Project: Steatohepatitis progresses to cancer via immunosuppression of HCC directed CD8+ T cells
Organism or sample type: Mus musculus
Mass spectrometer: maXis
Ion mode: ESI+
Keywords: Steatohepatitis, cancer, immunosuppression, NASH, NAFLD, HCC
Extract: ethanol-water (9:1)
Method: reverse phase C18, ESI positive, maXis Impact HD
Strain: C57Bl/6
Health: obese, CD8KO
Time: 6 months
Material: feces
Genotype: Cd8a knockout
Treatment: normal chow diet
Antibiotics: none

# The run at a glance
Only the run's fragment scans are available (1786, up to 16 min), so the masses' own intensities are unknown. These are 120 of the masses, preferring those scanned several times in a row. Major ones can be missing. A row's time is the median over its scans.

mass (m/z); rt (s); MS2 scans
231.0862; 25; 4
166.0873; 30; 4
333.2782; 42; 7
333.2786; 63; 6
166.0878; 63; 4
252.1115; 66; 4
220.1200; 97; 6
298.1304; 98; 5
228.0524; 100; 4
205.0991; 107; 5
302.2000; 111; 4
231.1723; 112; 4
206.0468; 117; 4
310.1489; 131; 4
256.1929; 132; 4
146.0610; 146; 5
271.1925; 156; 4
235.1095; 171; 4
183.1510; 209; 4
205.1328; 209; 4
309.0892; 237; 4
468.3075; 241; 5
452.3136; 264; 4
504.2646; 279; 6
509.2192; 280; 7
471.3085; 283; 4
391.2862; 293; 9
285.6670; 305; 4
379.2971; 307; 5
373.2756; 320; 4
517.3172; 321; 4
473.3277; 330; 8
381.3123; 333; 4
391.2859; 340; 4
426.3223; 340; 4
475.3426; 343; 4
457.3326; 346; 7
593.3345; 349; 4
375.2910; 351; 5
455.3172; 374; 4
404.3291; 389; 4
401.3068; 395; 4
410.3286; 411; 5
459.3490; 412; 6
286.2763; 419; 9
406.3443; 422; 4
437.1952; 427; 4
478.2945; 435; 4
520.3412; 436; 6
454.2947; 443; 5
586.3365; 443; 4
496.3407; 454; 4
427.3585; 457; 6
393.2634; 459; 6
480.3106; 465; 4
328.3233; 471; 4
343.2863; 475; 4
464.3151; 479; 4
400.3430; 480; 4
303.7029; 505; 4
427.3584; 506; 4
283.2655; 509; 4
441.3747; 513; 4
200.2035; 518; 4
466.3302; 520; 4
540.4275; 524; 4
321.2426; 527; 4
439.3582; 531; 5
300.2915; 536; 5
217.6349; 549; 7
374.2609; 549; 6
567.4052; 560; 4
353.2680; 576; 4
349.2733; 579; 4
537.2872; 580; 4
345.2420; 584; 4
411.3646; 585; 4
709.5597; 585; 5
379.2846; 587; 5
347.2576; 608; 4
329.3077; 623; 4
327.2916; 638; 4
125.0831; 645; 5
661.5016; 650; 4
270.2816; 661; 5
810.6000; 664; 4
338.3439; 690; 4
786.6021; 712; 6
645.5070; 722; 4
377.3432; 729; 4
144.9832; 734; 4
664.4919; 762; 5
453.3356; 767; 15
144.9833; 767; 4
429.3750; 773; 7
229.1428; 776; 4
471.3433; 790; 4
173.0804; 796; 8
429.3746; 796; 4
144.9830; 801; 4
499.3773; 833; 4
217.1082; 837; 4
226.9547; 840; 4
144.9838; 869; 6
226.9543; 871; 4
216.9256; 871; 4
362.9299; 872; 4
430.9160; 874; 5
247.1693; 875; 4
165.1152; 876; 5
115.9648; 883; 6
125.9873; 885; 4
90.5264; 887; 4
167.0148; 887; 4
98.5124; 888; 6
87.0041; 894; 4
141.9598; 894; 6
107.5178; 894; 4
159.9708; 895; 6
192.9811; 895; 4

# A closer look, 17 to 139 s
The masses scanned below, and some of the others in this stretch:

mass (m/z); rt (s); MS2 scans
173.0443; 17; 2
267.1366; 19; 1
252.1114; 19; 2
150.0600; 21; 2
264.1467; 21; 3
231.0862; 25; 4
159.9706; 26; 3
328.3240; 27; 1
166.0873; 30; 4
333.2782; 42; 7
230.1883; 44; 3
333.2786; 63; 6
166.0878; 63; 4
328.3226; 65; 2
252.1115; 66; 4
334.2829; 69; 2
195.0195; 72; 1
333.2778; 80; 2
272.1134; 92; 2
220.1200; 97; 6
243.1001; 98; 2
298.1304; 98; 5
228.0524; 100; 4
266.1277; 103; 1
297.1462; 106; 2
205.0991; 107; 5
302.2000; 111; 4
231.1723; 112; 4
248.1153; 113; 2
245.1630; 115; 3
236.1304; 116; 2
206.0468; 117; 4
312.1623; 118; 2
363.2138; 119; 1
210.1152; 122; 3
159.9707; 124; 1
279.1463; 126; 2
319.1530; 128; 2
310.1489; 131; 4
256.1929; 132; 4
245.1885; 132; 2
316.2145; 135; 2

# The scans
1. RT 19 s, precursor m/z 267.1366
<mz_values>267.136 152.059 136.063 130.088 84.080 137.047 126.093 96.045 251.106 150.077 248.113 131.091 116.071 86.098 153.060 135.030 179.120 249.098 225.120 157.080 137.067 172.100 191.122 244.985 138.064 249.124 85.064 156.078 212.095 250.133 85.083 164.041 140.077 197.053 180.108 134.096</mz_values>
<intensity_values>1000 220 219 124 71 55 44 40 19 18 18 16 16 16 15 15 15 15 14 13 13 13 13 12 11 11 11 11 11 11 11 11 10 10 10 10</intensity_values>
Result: Low-mass fragments fit 130.088 C6H12NO2+, 126.093 C7H12NO+, 116.071 C5H10NO2+, 86.098 C5H12N+, 84.080 C5H10N+. Often a marker: 84.080 (lysine or pipecolate immonium); isomers are possible. No formula scored well. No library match.

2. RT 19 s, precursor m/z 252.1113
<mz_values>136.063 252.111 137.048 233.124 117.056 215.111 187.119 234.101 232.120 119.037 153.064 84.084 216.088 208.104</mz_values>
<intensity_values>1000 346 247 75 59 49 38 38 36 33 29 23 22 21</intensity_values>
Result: Tentatively Deoxyadenosine, Nc1ncnc2c1ncn2C1CC(O)C(CO)O1 (C10H13N5O3, [M+H]+). Estimated probability 0.57.
Peak assignments: 252.111 precursor | 117.056 C5H9O3+
Possible structures for C10H13N5O3 [M+H]+ (probability): Deoxyadenosine, Nc1ncnc2c1ncn2C1CC(O)C(CO)O1, p=0.57 | 5'-deoxyadenosine, CC1OC(n2cnc3c(N)ncnc32)C(O)C1O, p=0.04 | cordycepin, Nc1ncnc2c1ncn2C1OC(CO)CC1O, p=0.04 | other, p=0.35

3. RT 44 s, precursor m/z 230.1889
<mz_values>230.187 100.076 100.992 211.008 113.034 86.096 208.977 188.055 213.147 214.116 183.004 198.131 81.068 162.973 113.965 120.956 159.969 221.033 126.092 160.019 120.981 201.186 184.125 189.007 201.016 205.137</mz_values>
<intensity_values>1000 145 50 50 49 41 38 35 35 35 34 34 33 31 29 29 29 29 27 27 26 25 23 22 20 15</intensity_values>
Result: Ion formula probably C11H24N3O2+. A better scan would help confirm this.

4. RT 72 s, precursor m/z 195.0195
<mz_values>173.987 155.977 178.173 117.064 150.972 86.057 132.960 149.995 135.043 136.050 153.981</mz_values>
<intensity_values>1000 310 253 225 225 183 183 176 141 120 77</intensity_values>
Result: Likely inorganic or metal-containing ion. A better scan would help confirm this. Estimated probability 0.67.

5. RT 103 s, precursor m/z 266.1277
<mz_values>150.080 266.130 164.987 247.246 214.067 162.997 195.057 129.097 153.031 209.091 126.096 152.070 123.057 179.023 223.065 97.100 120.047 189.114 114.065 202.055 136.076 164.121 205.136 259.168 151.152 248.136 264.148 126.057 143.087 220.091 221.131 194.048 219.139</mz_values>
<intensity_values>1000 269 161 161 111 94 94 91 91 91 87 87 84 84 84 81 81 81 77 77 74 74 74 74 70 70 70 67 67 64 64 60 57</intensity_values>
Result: Ion formula probably C11H16N5O3+. A better scan would help confirm this. Estimated probability 0.80.
Peak assignments: 209.091 C10H13N2O3+ (loss of CH3N3) | 189.114 C10H13N4+ (loss of CH3NO3) | 152.070 C8H10NO2+ | 136.076 C8H10NO+ | 114.065 C4H8N3O+ | 97.100 C7H13+

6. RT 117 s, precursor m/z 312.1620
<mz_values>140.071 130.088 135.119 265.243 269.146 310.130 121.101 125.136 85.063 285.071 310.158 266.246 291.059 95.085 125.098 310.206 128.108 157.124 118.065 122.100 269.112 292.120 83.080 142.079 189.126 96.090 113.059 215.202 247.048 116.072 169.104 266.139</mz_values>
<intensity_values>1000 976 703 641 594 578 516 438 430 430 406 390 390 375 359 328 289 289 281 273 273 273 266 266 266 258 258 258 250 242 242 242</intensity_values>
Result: Low-mass fragments fit 157.124 C9H17O2+, 116.072 C5H10NO2+. No formula scored well. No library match.

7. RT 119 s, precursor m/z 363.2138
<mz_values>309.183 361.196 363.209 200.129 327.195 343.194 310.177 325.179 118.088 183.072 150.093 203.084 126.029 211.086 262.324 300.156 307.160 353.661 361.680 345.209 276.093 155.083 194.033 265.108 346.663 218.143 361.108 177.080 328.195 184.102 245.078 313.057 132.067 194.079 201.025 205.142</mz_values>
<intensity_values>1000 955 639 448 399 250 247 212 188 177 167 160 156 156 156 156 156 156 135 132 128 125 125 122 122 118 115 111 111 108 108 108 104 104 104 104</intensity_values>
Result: Ion formula probably C16H31N2O7+. A better scan would help confirm this.

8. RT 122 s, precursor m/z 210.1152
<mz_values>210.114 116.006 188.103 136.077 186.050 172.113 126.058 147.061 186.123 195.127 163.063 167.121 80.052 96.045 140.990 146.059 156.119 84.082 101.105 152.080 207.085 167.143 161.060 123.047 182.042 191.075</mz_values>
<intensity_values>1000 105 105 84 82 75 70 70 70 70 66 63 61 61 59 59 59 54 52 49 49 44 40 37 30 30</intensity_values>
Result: Ion formula probably C8H20NO3S+. Another ion of the same compound would help confirm this.

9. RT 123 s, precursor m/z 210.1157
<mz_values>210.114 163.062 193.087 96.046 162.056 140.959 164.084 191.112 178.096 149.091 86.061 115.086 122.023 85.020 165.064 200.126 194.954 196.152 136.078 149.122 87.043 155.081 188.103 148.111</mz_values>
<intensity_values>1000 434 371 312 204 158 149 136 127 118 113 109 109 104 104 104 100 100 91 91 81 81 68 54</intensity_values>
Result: Ion formula probably C8H20NO3S+. Another ion of the same compound would help confirm this.

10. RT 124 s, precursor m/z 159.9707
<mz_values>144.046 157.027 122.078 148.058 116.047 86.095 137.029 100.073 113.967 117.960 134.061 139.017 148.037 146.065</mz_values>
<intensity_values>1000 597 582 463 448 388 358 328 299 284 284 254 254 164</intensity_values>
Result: Losses from the precursor: C2H2O to 117.960. No formula scored well. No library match.

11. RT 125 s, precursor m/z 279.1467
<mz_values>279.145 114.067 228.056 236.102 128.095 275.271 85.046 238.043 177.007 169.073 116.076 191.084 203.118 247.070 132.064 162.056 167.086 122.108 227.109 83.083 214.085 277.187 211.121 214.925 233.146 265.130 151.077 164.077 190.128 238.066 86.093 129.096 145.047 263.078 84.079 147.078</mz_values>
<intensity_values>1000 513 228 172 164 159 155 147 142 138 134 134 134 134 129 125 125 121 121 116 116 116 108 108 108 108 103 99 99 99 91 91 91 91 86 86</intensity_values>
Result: Ion formula probably C13H19N4O3+. A better scan would help confirm this.

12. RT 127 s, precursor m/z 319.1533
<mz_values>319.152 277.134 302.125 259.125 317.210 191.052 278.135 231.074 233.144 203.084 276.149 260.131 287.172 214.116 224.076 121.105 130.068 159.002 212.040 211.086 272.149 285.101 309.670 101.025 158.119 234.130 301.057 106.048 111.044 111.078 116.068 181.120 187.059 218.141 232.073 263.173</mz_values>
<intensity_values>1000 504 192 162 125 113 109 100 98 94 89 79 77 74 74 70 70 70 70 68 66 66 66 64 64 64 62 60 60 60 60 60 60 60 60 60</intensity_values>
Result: Ion formula probably C14H19N6O3+. A better scan would help confirm this.

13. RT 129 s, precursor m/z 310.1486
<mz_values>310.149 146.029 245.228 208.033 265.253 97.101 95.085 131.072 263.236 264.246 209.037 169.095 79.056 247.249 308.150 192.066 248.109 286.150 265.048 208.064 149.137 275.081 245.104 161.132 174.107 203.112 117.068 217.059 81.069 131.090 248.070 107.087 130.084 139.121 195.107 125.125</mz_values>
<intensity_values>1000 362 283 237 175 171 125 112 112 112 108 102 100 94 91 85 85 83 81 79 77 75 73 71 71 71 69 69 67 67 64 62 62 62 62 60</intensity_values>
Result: Losses from the precursor: C6H12O6 to 130.084. Low-mass fragments fit 107.087 C8H11+, 97.101 C7H13+, 79.056 C6H7+. No formula scored well. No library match.

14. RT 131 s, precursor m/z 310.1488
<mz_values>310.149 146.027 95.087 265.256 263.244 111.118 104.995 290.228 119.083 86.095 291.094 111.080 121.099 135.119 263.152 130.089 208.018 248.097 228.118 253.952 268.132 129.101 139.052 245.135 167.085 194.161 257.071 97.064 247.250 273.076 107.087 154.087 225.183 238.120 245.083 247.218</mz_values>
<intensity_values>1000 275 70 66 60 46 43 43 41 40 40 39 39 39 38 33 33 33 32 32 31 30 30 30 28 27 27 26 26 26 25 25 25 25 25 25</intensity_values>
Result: Low-mass fragments fit 111.118 C8H15+, 107.087 C8H11+, 95.087 C7H11+, 86.095 C5H12N+. No formula scored well. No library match.

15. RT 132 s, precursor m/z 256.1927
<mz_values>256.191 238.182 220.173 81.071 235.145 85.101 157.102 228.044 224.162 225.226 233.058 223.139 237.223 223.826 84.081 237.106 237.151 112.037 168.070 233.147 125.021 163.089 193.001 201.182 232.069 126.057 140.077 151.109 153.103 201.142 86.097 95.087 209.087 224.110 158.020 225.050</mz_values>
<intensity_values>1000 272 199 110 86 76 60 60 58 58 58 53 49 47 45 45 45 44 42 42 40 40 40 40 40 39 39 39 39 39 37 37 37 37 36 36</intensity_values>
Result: Ion formula probably C14H26NO3+. A better scan would help confirm this.

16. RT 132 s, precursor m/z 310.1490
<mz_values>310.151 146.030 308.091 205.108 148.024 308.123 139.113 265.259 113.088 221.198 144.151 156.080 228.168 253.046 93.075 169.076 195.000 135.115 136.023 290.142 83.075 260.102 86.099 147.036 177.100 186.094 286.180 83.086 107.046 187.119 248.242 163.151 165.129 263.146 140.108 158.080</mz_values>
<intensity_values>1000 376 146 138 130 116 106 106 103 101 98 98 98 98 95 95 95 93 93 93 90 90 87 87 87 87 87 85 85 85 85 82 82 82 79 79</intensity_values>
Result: Losses from the precursor: HF to 290.142. Low-mass fragments fit 144.151 C7H18N3+, 83.086 C6H11+. No formula scored well. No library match.

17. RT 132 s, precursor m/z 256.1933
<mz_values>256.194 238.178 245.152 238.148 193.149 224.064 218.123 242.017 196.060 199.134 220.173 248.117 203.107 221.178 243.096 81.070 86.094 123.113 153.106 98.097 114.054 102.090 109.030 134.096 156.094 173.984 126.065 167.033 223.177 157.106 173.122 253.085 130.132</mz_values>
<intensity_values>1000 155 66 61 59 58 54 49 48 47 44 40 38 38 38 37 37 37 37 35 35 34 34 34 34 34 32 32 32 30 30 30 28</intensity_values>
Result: Ion formula probably C14H26NO3+. A better scan would help confirm this.

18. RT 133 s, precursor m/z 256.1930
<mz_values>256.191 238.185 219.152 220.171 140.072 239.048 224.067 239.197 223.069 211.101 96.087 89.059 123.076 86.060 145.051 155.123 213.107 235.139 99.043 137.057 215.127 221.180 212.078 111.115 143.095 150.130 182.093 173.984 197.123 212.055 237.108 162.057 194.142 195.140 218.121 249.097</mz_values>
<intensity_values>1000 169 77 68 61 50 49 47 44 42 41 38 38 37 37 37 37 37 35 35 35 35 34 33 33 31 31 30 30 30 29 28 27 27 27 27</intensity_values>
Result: Ion formula probably C14H26NO3+. A better scan would help confirm this.

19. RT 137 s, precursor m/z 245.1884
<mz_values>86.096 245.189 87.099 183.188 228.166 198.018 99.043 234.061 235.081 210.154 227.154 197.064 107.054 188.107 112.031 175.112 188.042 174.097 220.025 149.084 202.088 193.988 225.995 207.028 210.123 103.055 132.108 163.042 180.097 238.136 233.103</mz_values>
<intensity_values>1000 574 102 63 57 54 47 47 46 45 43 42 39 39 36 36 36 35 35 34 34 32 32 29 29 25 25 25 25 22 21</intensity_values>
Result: Low-mass fragments fit 86.096 C5H12N+. Often a marker: 86.096 (leucine or isoleucine immonium); isomers are possible. Formula candidates: C12H25N2O3+ 0.22. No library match.

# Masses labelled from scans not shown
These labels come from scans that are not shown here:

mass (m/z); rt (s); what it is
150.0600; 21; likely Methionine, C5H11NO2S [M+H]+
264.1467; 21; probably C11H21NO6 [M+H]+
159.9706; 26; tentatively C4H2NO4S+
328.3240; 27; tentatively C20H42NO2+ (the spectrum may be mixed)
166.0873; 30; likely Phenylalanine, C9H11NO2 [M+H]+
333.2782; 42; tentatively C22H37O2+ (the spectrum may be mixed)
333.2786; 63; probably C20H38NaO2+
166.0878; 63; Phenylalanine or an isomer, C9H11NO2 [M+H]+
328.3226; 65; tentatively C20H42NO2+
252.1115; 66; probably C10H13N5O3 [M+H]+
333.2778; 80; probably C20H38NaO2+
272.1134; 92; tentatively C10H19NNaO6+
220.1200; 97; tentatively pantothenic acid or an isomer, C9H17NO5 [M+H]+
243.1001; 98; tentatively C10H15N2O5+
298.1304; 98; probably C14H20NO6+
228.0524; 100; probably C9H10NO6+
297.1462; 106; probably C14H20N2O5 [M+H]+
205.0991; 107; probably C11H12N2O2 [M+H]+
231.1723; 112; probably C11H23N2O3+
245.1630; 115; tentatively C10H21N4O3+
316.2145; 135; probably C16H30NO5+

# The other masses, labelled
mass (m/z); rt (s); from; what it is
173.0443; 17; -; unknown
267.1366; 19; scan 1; unknown
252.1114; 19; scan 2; tentatively Deoxyadenosine, C10H13N5O3 [M+H]+
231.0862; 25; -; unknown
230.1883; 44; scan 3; tentatively C11H24N3O2+
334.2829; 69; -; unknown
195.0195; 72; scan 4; probably an inorganic or metal-containing ion
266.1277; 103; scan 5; tentatively C11H16N5O3+
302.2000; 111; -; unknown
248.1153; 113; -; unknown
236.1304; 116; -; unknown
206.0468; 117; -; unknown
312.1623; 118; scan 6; unknown
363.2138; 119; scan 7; tentatively C16H31N2O7+
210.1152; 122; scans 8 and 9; tentatively C8H20NO3S+
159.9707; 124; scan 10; unknown
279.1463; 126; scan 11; tentatively C13H19N4O3+
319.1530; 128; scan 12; tentatively C14H19N6O3+
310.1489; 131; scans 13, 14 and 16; unknown
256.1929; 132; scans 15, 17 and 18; tentatively C14H26NO3+
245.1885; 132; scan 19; unknown